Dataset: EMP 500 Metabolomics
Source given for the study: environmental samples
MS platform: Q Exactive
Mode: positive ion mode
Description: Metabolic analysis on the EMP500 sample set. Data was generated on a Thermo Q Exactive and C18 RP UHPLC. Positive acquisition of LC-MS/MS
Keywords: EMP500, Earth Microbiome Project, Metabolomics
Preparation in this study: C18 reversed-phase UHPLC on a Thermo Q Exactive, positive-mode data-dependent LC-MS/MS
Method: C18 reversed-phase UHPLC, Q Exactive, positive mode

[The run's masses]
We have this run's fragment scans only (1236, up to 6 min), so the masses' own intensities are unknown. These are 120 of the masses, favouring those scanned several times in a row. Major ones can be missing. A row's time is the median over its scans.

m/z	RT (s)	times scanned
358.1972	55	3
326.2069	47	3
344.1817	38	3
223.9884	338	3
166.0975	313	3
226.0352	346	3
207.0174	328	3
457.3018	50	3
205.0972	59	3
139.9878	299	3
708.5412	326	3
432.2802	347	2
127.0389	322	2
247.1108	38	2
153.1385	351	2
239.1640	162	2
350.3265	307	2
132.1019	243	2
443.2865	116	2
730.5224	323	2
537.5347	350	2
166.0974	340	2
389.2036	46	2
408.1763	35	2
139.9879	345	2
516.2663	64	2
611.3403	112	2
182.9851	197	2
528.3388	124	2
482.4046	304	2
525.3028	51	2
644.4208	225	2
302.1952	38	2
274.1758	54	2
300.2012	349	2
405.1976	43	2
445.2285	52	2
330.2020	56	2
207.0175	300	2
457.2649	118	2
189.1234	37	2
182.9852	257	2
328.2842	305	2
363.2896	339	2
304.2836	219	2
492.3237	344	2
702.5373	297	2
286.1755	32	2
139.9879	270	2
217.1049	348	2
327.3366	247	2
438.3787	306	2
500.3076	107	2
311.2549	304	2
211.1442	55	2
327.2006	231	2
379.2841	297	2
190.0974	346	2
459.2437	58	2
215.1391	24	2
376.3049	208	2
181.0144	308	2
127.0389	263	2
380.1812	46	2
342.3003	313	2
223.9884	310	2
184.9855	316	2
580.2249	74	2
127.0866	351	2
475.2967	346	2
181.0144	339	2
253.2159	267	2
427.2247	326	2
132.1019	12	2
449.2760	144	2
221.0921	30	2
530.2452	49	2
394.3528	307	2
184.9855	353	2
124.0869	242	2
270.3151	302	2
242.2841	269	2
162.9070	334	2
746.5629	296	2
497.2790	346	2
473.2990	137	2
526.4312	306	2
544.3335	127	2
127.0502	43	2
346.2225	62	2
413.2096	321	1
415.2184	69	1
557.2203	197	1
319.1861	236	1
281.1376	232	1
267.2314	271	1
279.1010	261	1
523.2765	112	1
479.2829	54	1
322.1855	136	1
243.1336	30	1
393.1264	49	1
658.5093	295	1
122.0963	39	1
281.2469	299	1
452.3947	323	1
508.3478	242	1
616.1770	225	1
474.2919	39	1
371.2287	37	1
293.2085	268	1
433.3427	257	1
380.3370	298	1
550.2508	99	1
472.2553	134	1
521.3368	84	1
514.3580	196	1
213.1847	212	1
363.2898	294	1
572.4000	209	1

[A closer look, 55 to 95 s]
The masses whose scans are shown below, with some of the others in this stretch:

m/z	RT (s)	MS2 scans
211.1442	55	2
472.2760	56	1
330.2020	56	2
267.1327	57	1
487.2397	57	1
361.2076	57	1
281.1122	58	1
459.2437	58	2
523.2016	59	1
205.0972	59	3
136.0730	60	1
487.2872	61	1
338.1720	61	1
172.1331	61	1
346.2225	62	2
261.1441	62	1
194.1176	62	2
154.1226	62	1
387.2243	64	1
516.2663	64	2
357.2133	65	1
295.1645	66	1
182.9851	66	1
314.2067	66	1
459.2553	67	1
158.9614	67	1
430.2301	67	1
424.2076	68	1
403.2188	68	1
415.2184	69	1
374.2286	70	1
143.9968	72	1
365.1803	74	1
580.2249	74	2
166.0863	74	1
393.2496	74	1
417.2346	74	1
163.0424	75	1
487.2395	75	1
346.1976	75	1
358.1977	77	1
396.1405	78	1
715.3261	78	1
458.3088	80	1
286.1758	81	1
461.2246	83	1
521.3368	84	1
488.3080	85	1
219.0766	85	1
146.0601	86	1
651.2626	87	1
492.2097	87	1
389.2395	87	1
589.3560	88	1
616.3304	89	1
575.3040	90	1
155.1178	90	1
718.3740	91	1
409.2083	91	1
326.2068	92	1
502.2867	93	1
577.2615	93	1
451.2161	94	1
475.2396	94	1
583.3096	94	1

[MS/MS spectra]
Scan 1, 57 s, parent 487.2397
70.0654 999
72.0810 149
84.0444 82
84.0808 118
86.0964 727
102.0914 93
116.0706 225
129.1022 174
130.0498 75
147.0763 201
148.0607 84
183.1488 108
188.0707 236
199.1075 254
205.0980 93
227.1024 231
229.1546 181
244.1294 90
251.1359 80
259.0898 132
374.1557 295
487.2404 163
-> C21H35N4O9+; most likely C21H34N4O9 as [M+H]+. No structure assigned. Confidence 0.94.
Annotated peaks: 70.0654: C4H8N+; 72.0810: C4H10N+; 84.0444: C4H6NO+; 84.0808: C5H10N+; 86.0964: C5H12N+; 102.0914: C5H12NO+; 116.0706: C5H10NO2+; 129.1022: C6H13N2O+; 130.0498: C5H8NO3+; 147.0763: C5H11N2O3+; 148.0607: C5H10NO4+; 183.1488: C10H19N2O+; 188.0707: C11H10NO2+; 199.1075: C9H15N2O3+; 205.0980: C11H13N2O2+; 227.1024: C10H15N2O4+; 229.1546: C11H21N2O3+; 244.1294: C10H18N3O4+; 251.1359: C8H19N4O5+; 374.1557: C15H24N3O8+; 487.2404: C21H35N4O9+ (precursor)

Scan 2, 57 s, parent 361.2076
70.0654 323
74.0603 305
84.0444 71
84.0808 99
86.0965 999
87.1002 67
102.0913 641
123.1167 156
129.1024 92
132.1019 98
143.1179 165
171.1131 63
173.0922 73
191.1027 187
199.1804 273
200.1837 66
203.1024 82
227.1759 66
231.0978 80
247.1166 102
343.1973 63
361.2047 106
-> C15H29N4O6+; most likely C15H28N4O6 as [M+H]+. No structure assigned. Confidence 0.93.
Annotated peaks: 70.0654: C4H8N+; 74.0603: C3H8NO+; 84.0444: C4H6NO+; 84.0808: C5H10N+; 86.0965: C5H12N+; 102.0913: C5H12NO+; 123.1167: C9H15+; 129.1024: C6H13N2O+; 132.1019: C6H14NO2+; 143.1179: C7H15N2O+; 171.1131: C8H15N2O2+; 173.0922: C7H13N2O3+; 191.1027: C7H15N2O4+; 199.1804: C11H23N2O+; 203.1024: C8H15N2O4+; 227.1759: C12H23N2O2+; 231.0978: C9H15N2O5+; 343.1973: C15H27N4O5+ loss of H2O; 361.2047: C15H29N4O6+ (precursor)

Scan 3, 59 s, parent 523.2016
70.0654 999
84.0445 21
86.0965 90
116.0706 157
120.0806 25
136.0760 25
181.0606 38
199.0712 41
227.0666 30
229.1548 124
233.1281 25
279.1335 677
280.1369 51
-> Ion formula C23H31N4O10+; adduct and structure open. Confidence 0.99.
Annotated peaks: 70.0654: C4H8N+; 86.0965: C5H12N+; 116.0706: C5H10NO2+; 199.0712: C8H11N2O4+; 229.1548: C11H21N2O3+; 279.1335: C14H19N2O4+

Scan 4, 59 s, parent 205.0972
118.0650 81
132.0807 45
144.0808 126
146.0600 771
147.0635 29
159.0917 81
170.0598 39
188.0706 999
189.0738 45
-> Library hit: Tryptophan; C11H12N2O2; [M+H]+; NC(Cc1c[nH]c2ccccc12)C(=O)O. Alternative with the same formula: O=C(O)CNCc1c[nH]c2ccccc12.
Annotated peaks: 118.0650: C8H8N+ loss of C3H5NO2; 132.0807: C9H10N+ loss of C2H3NO2; 144.0808: C10H10N+ loss of CH3NO2; 146.0600: C9H8NO+ loss of C2H5NO; 159.0917: C10H11N2+ loss of CH2O2; 170.0598: C11H8NO+ loss of H2O + NH3; 188.0706: C11H10NO2+ loss of NH3

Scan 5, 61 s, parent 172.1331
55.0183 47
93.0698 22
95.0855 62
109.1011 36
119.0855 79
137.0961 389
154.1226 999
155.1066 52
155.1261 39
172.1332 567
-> [M+H]+, C9H17NO2, C(=O)(O)CC1(CN)CCCCC1, gabapentin [level 2].
Annotated peaks: 55.0183: C3H3O+; 93.0698: C7H9+; 95.0855: C7H11+ loss of C2H7NO2; 109.1011: C8H13+ loss of CH5NO2; 119.0855: C9H11+ loss of 2 H2O + NH3; 137.0961: C9H13O+ loss of H2O + NH3; 154.1226: C9H16NO+ loss of H2O; 155.1066: C9H15O2+ loss of NH3; 172.1332: C9H18NO2+ (precursor)

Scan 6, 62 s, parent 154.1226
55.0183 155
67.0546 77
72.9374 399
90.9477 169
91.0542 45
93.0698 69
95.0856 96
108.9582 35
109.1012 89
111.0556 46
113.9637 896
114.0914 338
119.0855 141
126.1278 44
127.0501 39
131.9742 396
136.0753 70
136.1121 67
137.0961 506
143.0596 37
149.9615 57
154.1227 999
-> Ion formula C9H16NO+; adduct and structure open. Another ion of the same compound would help confirm this.

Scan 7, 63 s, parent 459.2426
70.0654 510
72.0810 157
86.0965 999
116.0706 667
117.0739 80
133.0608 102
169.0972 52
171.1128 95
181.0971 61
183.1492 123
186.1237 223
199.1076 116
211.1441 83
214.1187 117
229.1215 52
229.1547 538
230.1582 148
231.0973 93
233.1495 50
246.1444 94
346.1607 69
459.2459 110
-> C20H35N4O8+; most likely C20H34N4O8 as [M+H]+. No structure assigned. Confidence 0.96. Likely class: Polypeptides.
Annotated peaks: 70.0654: C4H8N+; 72.0810: C4H10N+; 86.0965: C5H12N+; 116.0706: C5H10NO2+; 133.0608: C4H9N2O3+; 169.0972: C8H13N2O2+; 171.1128: C8H15N2O2+; 181.0971: C9H13N2O2+; 183.1492: C10H19N2O+; 186.1237: C8H16N3O2+; 199.1076: C9H15N2O3+; 211.1441: C11H19N2O2+; 214.1187: C9H16N3O3+; 229.1215: C15H17O2+; 229.1547: C11H21N2O3+; 231.0973: C9H15N2O5+; 233.1495: C10H21N2O4+; 246.1444: C10H20N3O4+; 346.1607: C14H24N3O7+; 459.2459: C20H35N4O8+ (precursor)

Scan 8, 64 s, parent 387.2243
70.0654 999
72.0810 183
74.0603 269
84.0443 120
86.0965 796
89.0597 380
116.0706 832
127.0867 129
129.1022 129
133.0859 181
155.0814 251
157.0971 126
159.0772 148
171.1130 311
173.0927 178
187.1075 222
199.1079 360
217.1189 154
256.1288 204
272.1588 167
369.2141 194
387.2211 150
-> C17H31N4O6+; most likely C17H30N4O6 as [M+H]+. No structure assigned. Confidence 0.99.
Annotated peaks: 70.0654: C4H8N+; 72.0810: C4H10N+; 74.0603: C3H8NO+; 84.0443: C4H6NO+; 86.0965: C5H12N+; 89.0597: C4H9O2+; 116.0706: C5H10NO2+; 127.0867: C6H11N2O+; 129.1022: C6H13N2O+; 133.0859: C6H13O3+; 155.0814: C7H11N2O2+; 157.0971: C7H13N2O2+; 159.0772: C6H11N2O3+; 171.1130: C8H15N2O2+; 173.0927: C7H13N2O3+; 187.1075: C8H15N2O3+; 199.1079: C9H15N2O3+; 217.1189: C9H17N2O4+; 256.1288: C11H18N3O4+; 369.2141: C17H29N4O5+ loss of H2O; 387.2211: C17H31N4O6+ (precursor)

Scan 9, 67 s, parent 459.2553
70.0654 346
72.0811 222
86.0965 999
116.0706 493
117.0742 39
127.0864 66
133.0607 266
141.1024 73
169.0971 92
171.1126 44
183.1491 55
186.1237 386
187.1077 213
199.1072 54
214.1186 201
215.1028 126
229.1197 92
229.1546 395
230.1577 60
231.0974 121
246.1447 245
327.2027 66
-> C19H35N6O7+; most likely C19H34N6O7 as [M+H]+. No structure assigned. Confidence 0.96.
Annotated peaks: 70.0654: C4H8N+; 72.0811: C4H10N+; 86.0965: C5H12N+; 116.0706: C5H10NO2+; 127.0864: C6H11N2O+; 133.0607: C4H9N2O3+; 141.1024: C7H13N2O+; 169.0971: C8H13N2O2+; 171.1126: C8H15N2O2+; 183.1491: C10H19N2O+; 186.1237: C8H16N3O2+; 187.1077: C8H15N2O3+; 199.1072: C9H15N2O3+; 214.1186: C9H16N3O3+; 215.1028: C9H15N2O4+; 229.1197: C11H13N6+; 229.1546: C11H21N2O3+; 231.0974: C9H15N2O5+; 246.1447: C10H20N3O4+; 327.2027: C15H27N4O4+

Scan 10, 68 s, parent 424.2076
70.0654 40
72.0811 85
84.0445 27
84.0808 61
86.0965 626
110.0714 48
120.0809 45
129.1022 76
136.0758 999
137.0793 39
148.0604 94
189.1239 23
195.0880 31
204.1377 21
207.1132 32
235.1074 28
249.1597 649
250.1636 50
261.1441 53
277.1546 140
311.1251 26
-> C20H30N3O7+; most likely C20H29N3O7 as [M+H]+. No structure assigned. Confidence 0.98.
Structure candidates for C20H29N3O7 [M+H]+, most likely first: Ile-Tyr-Glu, CCC(C)C(N)C(=O)NC(Cc1ccc(O)cc1)C(=O)NC(CCC(=O)O)C(=O)O: 0.43; Leu-Tyr-Glu, CC(C)CC(N)C(=O)NC(Cc1ccc(O)cc1)C(=O)NC(CCC(=O)O)C(=O)O: 0.07; other: 0.50
Annotated peaks: 72.0811: C4H10N+; 84.0808: C5H10N+; 86.0965: C5H12N+; 110.0714: C5H8N3+; 120.0809: C8H10N+; 129.1022: C6H13N2O+; 136.0758: C8H10NO+; 148.0604: C5H10NO4+; 249.1597: C14H21N2O2+; 261.1441: C11H21N2O5+; 277.1546: C15H21N2O3+

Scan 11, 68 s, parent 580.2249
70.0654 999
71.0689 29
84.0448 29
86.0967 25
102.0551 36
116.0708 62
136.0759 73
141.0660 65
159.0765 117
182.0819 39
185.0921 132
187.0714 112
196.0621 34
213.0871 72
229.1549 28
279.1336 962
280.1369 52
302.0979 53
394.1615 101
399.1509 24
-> C25H34N5O11+; most likely C25H33N5O11 as [M+H]+. No structure assigned. Confidence 0.98.
Structure candidates for C25H33N5O11 [M+H]+, most likely first: NCC(=O)NC(CCC(=O)O)C(=O)NC(CC(=O)O)C(=O)N1CCCC1C(=O)NC(Cc1ccc(O)cc1)C(=O)O (in silico): 0.21; other: 0.79
Annotated peaks: 70.0654: C4H8N+; 116.0708: C5H10NO2+; 136.0759: C8H10NO+; 141.0660: C6H9N2O2+; 159.0765: C6H11N2O3+; 185.0921: C8H13N2O3+; 187.0714: C7H11N2O4+; 213.0871: C9H13N2O4+; 279.1336: C14H19N2O4+; 394.1615: C18H24N3O7+

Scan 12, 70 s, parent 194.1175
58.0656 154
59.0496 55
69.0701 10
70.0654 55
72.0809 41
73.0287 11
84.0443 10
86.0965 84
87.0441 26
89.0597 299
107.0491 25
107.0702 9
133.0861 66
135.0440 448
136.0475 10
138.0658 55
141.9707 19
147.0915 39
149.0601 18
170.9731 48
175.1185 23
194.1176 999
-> Ion formula C11H16NO2+; adduct and structure open. Confidence 0.93.
Structure candidates for C11H16NO2 [M]+, most likely first: (4-carboxyphenyl)methyl-trimethylazanium, C[N+](C)(C)Cc1ccc(C(=O)O)cc1: 0.10; other: 0.90
Annotated peaks: 58.0656: C3H8N+; 59.0496: C3H7O+; 70.0654: C4H8N+; 72.0809: C4H10N+; 86.0965: C5H12N+; 87.0441: C4H7O2+; 107.0491: C7H7O+ loss of C4H9NO; 135.0440: C8H7O2+ loss of C3H9N; 149.0601: C9H9O2+ loss of C2H7N; 194.1176: C11H16NO2+ (precursor)

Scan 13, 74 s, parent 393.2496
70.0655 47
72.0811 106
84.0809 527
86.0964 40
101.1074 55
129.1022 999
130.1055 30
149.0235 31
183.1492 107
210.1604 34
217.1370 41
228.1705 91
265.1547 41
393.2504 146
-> Tentatively Lys-Val-Phe, CC(C)C(NC(=O)C(N)CCCCN)C(=O)NC(Cc1ccccc1)C(=O)O or a related isomer (C20H32N4O4, [M+H]+). Confidence 0.67.
Annotated peaks: 70.0655: C4H8N+; 72.0811: C4H10N+; 84.0809: C5H10N+; 86.0964: C5H12N+; 101.1074: C5H13N2+; 129.1022: C6H13N2O+; 183.1492: C10H19N2O+; 228.1705: C11H22N3O2+; 265.1547: C14H21N2O3+; 393.2504: C20H33N4O4+ (precursor)

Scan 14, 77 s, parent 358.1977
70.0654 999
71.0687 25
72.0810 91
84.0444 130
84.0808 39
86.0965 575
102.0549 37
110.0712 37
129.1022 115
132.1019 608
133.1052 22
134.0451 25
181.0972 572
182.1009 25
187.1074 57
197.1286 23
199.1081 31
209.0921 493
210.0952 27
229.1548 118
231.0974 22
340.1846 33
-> C16H28N3O6+; most likely C16H27N3O6 as [M+H]+. No structure assigned. Confidence 0.97. Likely class: Carboxylic acids and derivatives.
Structure candidates for C16H27N3O6 [M+H]+, most likely first: Pro-Glu-Ile, CCC(C)C(NC(=O)C(CCC(=O)O)NC(=O)C1CCCN1)C(=O)O: 0.12; Glu-Ile-Pro, CCC(C)C(NC(=O)C(N)CCC(=O)O)C(=O)N1CCCC1C(=O)O: 0.03; other: 0.85
Annotated peaks: 70.0654: C4H8N+; 72.0810: C4H10N+; 84.0444: C4H6NO+; 86.0965: C5H12N+; 129.1022: C6H13N2O+; 132.1019: C6H14NO2+; 181.0972: C9H13N2O2+; 187.1074: C8H15N2O3+; 209.0921: C10H13N2O3+; 229.1548: C11H21N2O3+

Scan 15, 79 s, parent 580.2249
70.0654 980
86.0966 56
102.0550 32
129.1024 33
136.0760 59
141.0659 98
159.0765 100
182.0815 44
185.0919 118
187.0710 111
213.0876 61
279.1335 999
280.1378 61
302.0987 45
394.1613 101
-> C25H34N5O11+; most likely C25H33N5O11 as [M+H]+. No structure assigned. Confidence 0.98.
Structure candidates for C25H33N5O11 [M+H]+, most likely first: NCC(=O)NC(CCC(=O)O)C(=O)NC(CC(=O)O)C(=O)N1CCCC1C(=O)NC(Cc1ccc(O)cc1)C(=O)O (in silico): 0.21; other: 0.79
Annotated peaks: 70.0654: C4H8N+; 86.0966: C5H12N+; 136.0760: C8H10NO+; 141.0659: C6H9N2O2+; 159.0765: C6H11N2O3+; 182.0815: C9H12NO3+; 185.0919: C8H13N2O3+; 187.0710: C7H11N2O4+; 213.0876: C9H13N2O4+; 279.1335: C14H19N2O4+; 302.0987: C11H16N3O7+; 394.1613: C18H24N3O7+

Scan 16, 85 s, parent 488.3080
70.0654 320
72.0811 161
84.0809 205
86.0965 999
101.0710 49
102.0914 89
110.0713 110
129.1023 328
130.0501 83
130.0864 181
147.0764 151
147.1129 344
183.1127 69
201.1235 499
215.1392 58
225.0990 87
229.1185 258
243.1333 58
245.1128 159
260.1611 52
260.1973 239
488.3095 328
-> Ion formula C22H42N5O7+; adduct and structure open. Confidence 1.00. Likely class: Polypeptides.
Annotated peaks: 70.0654: C4H8N+; 72.0811: C4H10N+; 84.0809: C5H10N+; 86.0965: C5H12N+; 101.0710: C4H9N2O+; 102.0914: C5H12NO+; 110.0713: C5H8N3+; 129.1023: C6H13N2O+; 130.0501: C5H8NO3+; 130.0864: C6H12NO2+; 147.0764: C5H11N2O3+; 147.1129: C6H15N2O2+; 183.1127: C9H15N2O2+; 201.1235: C9H17N2O3+; 215.1392: C10H19N2O3+; 225.0990: C9H13N4O3+; 229.1185: C10H17N2O4+; 243.1333: C11H19N2O4+; 245.1128: C10H17N2O5+; 260.1611: C11H22N3O4+; 260.1973: C12H26N3O3+; 488.3095: C22H42N5O7+ (precursor)

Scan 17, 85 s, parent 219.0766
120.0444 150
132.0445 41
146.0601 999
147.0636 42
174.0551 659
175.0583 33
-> C11H11N2O3+; most likely C11H10N2O3 as [M+H]+. No structure assigned. Confidence 0.72.
Annotated peaks: 120.0444: C7H6NO+ loss of C4H5NO2; 132.0445: C8H6NO+ loss of C3H5NO2; 146.0601: C9H8NO+ loss of C2H3NO2; 174.0551: C10H8NO2+ loss of CH3NO

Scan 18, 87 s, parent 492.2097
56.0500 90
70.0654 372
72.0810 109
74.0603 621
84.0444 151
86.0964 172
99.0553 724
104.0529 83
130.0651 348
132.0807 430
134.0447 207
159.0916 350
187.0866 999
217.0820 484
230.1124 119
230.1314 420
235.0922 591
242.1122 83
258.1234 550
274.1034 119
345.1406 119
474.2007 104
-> C22H30N5O8+; most likely C22H29N5O8 as [M+H]+. No structure assigned. Confidence 0.99.
Structure candidates for C22H29N5O8 [M+H]+, most likely first: CC(N)C(=O)NC(Cc1c[nH]c2ccccc12)C(=O)NC(C(=O)NC(CC(=O)O)C(=O)O)C(C)O (in silico): 0.16; other: 0.84
Annotated peaks: 56.0500: C3H6N+; 70.0654: C4H8N+; 72.0810: C4H10N+; 74.0603: C3H8NO+; 84.0444: C4H6NO+; 86.0964: C5H12N+; 99.0553: C4H7N2O+; 130.0651: C9H8N+; 132.0807: C9H10N+; 134.0447: C4H8NO4+; 159.0916: C10H11N2+; 187.0866: C11H11N2O+; 217.0820: C8H13N2O5+; 230.1314: C15H18O2+•; 235.0922: C8H15N2O6+; 258.1234: C14H16N3O2+; 274.1034: C10H16N3O6+; 345.1406: C13H21N4O7+; 474.2007: C22H28N5O7+ loss of H2O

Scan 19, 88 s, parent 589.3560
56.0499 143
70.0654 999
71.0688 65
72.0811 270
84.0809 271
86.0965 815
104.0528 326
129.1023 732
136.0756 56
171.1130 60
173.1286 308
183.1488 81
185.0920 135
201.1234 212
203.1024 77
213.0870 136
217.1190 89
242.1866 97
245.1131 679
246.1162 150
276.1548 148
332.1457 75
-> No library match. Candidate ion formulas, none certain: C26H49N6O9+, score 0.42. Fragments with one fitting formula: 171.1130 C8H15N2O2+, 129.1023 C6H13N2O+, 86.0965 C5H12N+, 84.0809 C5H10N+, 72.0811 C4H10N+, 70.0654 C4H8N+, 56.0499 C3H6N+.

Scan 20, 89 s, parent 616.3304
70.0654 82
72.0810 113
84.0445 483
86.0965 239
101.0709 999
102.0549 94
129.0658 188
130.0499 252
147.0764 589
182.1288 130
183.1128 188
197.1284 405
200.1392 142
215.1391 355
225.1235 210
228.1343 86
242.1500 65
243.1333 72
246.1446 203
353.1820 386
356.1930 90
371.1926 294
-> Ion formula C26H46N7O10+; adduct and structure open. Another ion of the same compound would help confirm this. Confidence 0.91.
Annotated peaks: 70.0654: C4H8N+; 72.0810: C4H10N+; 84.0445: C4H6NO+; 86.0965: C5H12N+; 101.0709: C4H9N2O+; 102.0549: C4H8NO2+; 129.0658: C5H9N2O2+; 130.0499: C5H8NO3+; 147.0764: C5H11N2O3+; 182.1288: C9H16N3O+; 183.1128: C9H15N2O2+; 197.1284: C10H17N2O2+; 200.1392: C9H18N3O2+; 215.1391: C10H19N2O3+; 225.1235: C11H17N2O3+; 228.1343: C10H18N3O3+; 242.1500: C11H20N3O3+; 243.1333: C11H19N2O4+; 246.1446: C10H20N3O4+

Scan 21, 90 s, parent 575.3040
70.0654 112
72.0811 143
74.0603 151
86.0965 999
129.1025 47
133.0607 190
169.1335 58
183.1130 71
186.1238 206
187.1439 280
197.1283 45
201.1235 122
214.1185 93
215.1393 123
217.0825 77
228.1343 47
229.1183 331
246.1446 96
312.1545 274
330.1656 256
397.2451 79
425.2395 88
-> C24H43N6O10+; most likely C24H42N6O10 as [M+H]+. No structure assigned. Confidence 0.99.
Annotated peaks: 70.0654: C4H8N+; 72.0811: C4H10N+; 74.0603: C3H8NO+; 86.0965: C5H12N+; 129.1025: C6H13N2O+; 133.0607: C4H9N2O3+; 169.1335: C9H17N2O+; 183.1130: C9H15N2O2+; 186.1238: C8H16N3O2+; 187.1439: C9H19N2O2+; 197.1283: C10H17N2O2+; 201.1235: C9H17N2O3+; 214.1185: C9H16N3O3+; 215.1393: C10H19N2O3+; 228.1343: C10H18N3O3+; 229.1183: C10H17N2O4+; 246.1446: C10H20N3O4+; 312.1545: C14H22N3O5+; 330.1656: C14H24N3O6+

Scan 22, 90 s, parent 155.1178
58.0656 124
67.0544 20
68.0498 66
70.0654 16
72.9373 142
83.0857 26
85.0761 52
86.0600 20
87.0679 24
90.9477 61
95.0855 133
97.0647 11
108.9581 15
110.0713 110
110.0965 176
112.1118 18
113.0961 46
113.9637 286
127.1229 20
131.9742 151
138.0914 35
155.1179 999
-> C8H15N2O+; most likely C8H14N2O as [M+H]+. No structure assigned.

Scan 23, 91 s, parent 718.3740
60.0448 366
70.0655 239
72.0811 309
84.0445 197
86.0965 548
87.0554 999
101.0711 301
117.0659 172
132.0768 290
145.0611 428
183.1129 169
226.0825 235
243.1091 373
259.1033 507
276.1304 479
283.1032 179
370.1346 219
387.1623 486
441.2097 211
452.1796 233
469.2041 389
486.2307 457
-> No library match. No confident formula. Fragments with one fitting formula: 145.0611 C5H9N2O3+, 117.0659 C4H9N2O2+, 101.0711 C4H9N2O+, 87.0554 C3H7N2O+, 86.0965 C5H12N+, 84.0445 C4H6NO+, 72.0811 C4H10N+, 70.0655 C4H8N+, 60.0448 C2H6NO+.

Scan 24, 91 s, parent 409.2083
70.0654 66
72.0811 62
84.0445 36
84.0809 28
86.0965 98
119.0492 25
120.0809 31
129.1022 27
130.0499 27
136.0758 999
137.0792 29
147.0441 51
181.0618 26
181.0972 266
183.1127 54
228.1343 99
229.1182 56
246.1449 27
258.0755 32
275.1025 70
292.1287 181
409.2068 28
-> C19H29N4O6+; most likely C19H28N4O6 as [M+H]+. No structure assigned. Confidence 1.00.
Structure candidates for C19H28N4O6 [M+H]+, most likely first: Tyr-Gln-Val, CC(C)C(NC(=O)C(CCC(N)=O)NC(=O)C(N)Cc1ccc(O)cc1)C(=O)O: 0.50; other: 0.50
Annotated peaks: 70.0654: C4H8N+; 72.0811: C4H10N+; 86.0965: C5H12N+; 136.0758: C8H10NO+; 147.0441: C9H7O2+; 181.0972: C9H13N2O2+; 183.1127: C9H15N2O2+; 228.1343: C10H18N3O3+; 229.1182: C10H17N2O4+; 275.1025: C14H15N2O4+; 292.1287: C14H18N3O4+; 409.2068: C19H29N4O6+ (precursor)

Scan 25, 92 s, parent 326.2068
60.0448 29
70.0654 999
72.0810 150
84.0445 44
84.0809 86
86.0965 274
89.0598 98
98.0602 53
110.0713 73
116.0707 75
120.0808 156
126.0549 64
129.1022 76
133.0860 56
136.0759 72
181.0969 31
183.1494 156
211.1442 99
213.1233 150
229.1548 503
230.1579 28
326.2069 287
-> C16H28N3O4+; most likely C16H27N3O4 as [M+H]+. No structure assigned. Confidence 0.92.
Structure candidates for C16H27N3O4 [M+H]+, most likely first: Pro-Ile-Pro, CCC(C)C(NC(=O)C1CCCN1)C(=O)N1CCCC1C(=O)O: 0.14; Ile-Pro-Pro, CCC(C)C(N)C(=O)N1CCCC1C(=O)N1CCCC1C(=O)O: 0.08; Pro-Leu-Pro, CC(C)CC(NC(=O)C1CCCN1)C(=O)N1CCCC1C(=O)O: 0.07; other: 0.71
Annotated peaks: 70.0654: C4H8N+; 72.0810: C4H10N+; 84.0445: C4H6NO+; 84.0809: C5H10N+; 86.0965: C5H12N+; 98.0602: C5H8NO+; 110.0713: C5H8N3+; 116.0707: C5H10NO2+; 120.0808: C8H10N+; 126.0549: C6H8NO2+; 129.1022: C6H13N2O+; 136.0759: C8H10NO+; 183.1494: C10H19N2O+; 211.1442: C11H19N2O2+; 213.1233: C10H17N2O3+; 229.1548: C11H21N2O3+ loss of C5H7NO; 326.2069: C16H28N3O4+ (precursor)

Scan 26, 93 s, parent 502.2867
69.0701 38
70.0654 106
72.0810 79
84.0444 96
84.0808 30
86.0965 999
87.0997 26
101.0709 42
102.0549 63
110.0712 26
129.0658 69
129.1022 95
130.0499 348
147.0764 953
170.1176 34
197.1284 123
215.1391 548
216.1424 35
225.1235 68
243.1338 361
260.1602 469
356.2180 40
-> C22H40N5O8+; most likely C22H39N5O8 as [M+H]+. No structure assigned. Confidence 0.99.
Annotated peaks: 70.0654: C4H8N+; 72.0810: C4H10N+; 84.0444: C4H6NO+; 86.0965: C5H12N+; 101.0709: C4H9N2O+; 102.0549: C4H8NO2+; 129.0658: C5H9N2O2+; 129.1022: C6H13N2O+; 130.0499: C5H8NO3+; 147.0764: C5H11N2O3+; 197.1284: C10H17N2O2+; 215.1391: C10H19N2O3+; 225.1235: C11H17N2O3+; 243.1338: C11H19N2O4+; 260.1602: C11H22N3O4+; 356.2180: C17H30N3O5+

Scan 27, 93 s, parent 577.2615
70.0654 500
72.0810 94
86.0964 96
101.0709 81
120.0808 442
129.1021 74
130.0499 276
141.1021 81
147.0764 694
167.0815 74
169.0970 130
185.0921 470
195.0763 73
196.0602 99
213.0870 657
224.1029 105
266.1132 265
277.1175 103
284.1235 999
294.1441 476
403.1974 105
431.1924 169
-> C26H37N6O9+; most likely C26H36N6O9 as [M+H]+. No structure assigned. Confidence 1.00.
Structure candidates for C26H36N6O9 [M+H]+, most likely first: CC(NC(=O)C1CCCN1C(=O)C(N)CC(=O)O)C(=O)NC(Cc1ccccc1)C(=O)NC(CCC(N)=O)C(=O)O (in silico): 0.21; other: 0.79
Annotated peaks: 70.0654: C4H8N+; 72.0810: C4H10N+; 86.0964: C5H12N+; 101.0709: C4H9N2O+; 120.0808: C8H10N+; 129.1021: C6H13N2O+; 130.0499: C5H8NO3+; 141.1021: C7H13N2O+; 147.0764: C5H11N2O3+; 167.0815: C8H11N2O2+; 169.0970: C8H13N2O2+; 185.0921: C8H13N2O3+; 195.0763: C9H11N2O3+; 196.0602: C9H10NO4+; 213.0870: C9H13N2O4+; 224.1029: C10H14N3O3+; 266.1132: C12H16N3O4+; 277.1175: C14H17N2O4+; 284.1235: C12H18N3O5+; 294.1441: C14H20N3O4+; 431.1924: C21H27N4O6+

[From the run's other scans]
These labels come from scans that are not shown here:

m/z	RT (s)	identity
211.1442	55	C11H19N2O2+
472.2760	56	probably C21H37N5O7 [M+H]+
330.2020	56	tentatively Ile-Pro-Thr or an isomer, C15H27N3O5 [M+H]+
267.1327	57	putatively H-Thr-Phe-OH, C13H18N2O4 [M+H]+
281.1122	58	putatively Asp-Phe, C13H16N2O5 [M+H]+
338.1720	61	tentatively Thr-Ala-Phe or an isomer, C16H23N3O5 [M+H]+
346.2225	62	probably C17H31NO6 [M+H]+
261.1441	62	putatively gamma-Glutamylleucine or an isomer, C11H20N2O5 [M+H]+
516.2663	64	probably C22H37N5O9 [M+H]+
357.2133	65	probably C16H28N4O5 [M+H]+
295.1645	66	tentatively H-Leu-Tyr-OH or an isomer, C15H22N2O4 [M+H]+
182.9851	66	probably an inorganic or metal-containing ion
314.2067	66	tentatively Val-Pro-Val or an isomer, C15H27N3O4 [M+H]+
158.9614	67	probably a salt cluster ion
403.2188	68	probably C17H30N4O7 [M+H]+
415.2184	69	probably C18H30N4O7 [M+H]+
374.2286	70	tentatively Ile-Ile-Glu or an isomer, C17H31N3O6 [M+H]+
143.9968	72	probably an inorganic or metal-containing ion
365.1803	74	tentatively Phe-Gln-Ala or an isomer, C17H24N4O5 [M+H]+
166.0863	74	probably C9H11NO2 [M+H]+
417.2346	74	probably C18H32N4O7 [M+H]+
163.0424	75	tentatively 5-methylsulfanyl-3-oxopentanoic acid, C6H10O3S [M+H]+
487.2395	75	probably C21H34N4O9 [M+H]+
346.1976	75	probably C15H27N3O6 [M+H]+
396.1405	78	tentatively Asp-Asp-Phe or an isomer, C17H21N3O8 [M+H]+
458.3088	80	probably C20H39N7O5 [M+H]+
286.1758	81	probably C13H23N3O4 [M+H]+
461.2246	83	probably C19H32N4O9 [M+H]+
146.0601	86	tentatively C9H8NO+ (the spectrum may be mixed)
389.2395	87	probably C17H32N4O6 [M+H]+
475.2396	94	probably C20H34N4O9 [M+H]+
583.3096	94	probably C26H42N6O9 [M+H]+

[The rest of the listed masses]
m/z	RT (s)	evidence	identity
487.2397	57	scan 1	probably C21H34N4O9 [M+H]+
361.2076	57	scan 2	probably C15H28N4O6 [M+H]+
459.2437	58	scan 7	probably C20H34N4O8 [M+H]+
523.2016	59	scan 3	C23H31N4O10+
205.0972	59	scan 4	putatively Tryptophan or an isomer, C11H12N2O2 [M+H]+
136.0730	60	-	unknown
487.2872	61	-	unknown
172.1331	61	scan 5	putatively gabapentin, C9H17NO2 [M+H]+
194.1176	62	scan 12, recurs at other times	C11H16NO2+ (perhaps background, or a peak's tail)
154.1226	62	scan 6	probably C9H16NO+
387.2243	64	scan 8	probably C17H30N4O6 [M+H]+
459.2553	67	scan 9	probably C19H34N6O7 [M+H]+
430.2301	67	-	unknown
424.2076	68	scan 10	probably C20H29N3O7 [M+H]+
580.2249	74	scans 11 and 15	probably C25H33N5O11 [M+H]+
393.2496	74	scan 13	tentatively Lys-Val-Phe or an isomer, C20H32N4O4 [M+H]+
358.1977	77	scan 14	probably C16H27N3O6 [M+H]+
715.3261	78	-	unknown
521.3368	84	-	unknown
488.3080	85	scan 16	C22H42N5O7+
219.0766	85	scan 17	probably C11H10N2O3 [M+H]+
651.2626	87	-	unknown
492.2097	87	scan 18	probably C22H29N5O8 [M+H]+
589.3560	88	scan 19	unknown
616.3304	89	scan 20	probably C26H46N7O10+
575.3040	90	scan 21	probably C24H42N6O10 [M+H]+
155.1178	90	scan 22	probably C8H14N2O [M+H]+
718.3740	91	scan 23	unknown
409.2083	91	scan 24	probably C19H28N4O6 [M+H]+
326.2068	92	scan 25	probably C16H27N3O4 [M+H]+
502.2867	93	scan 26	probably C22H39N5O8 [M+H]+
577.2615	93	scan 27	probably C26H36N6O9 [M+H]+
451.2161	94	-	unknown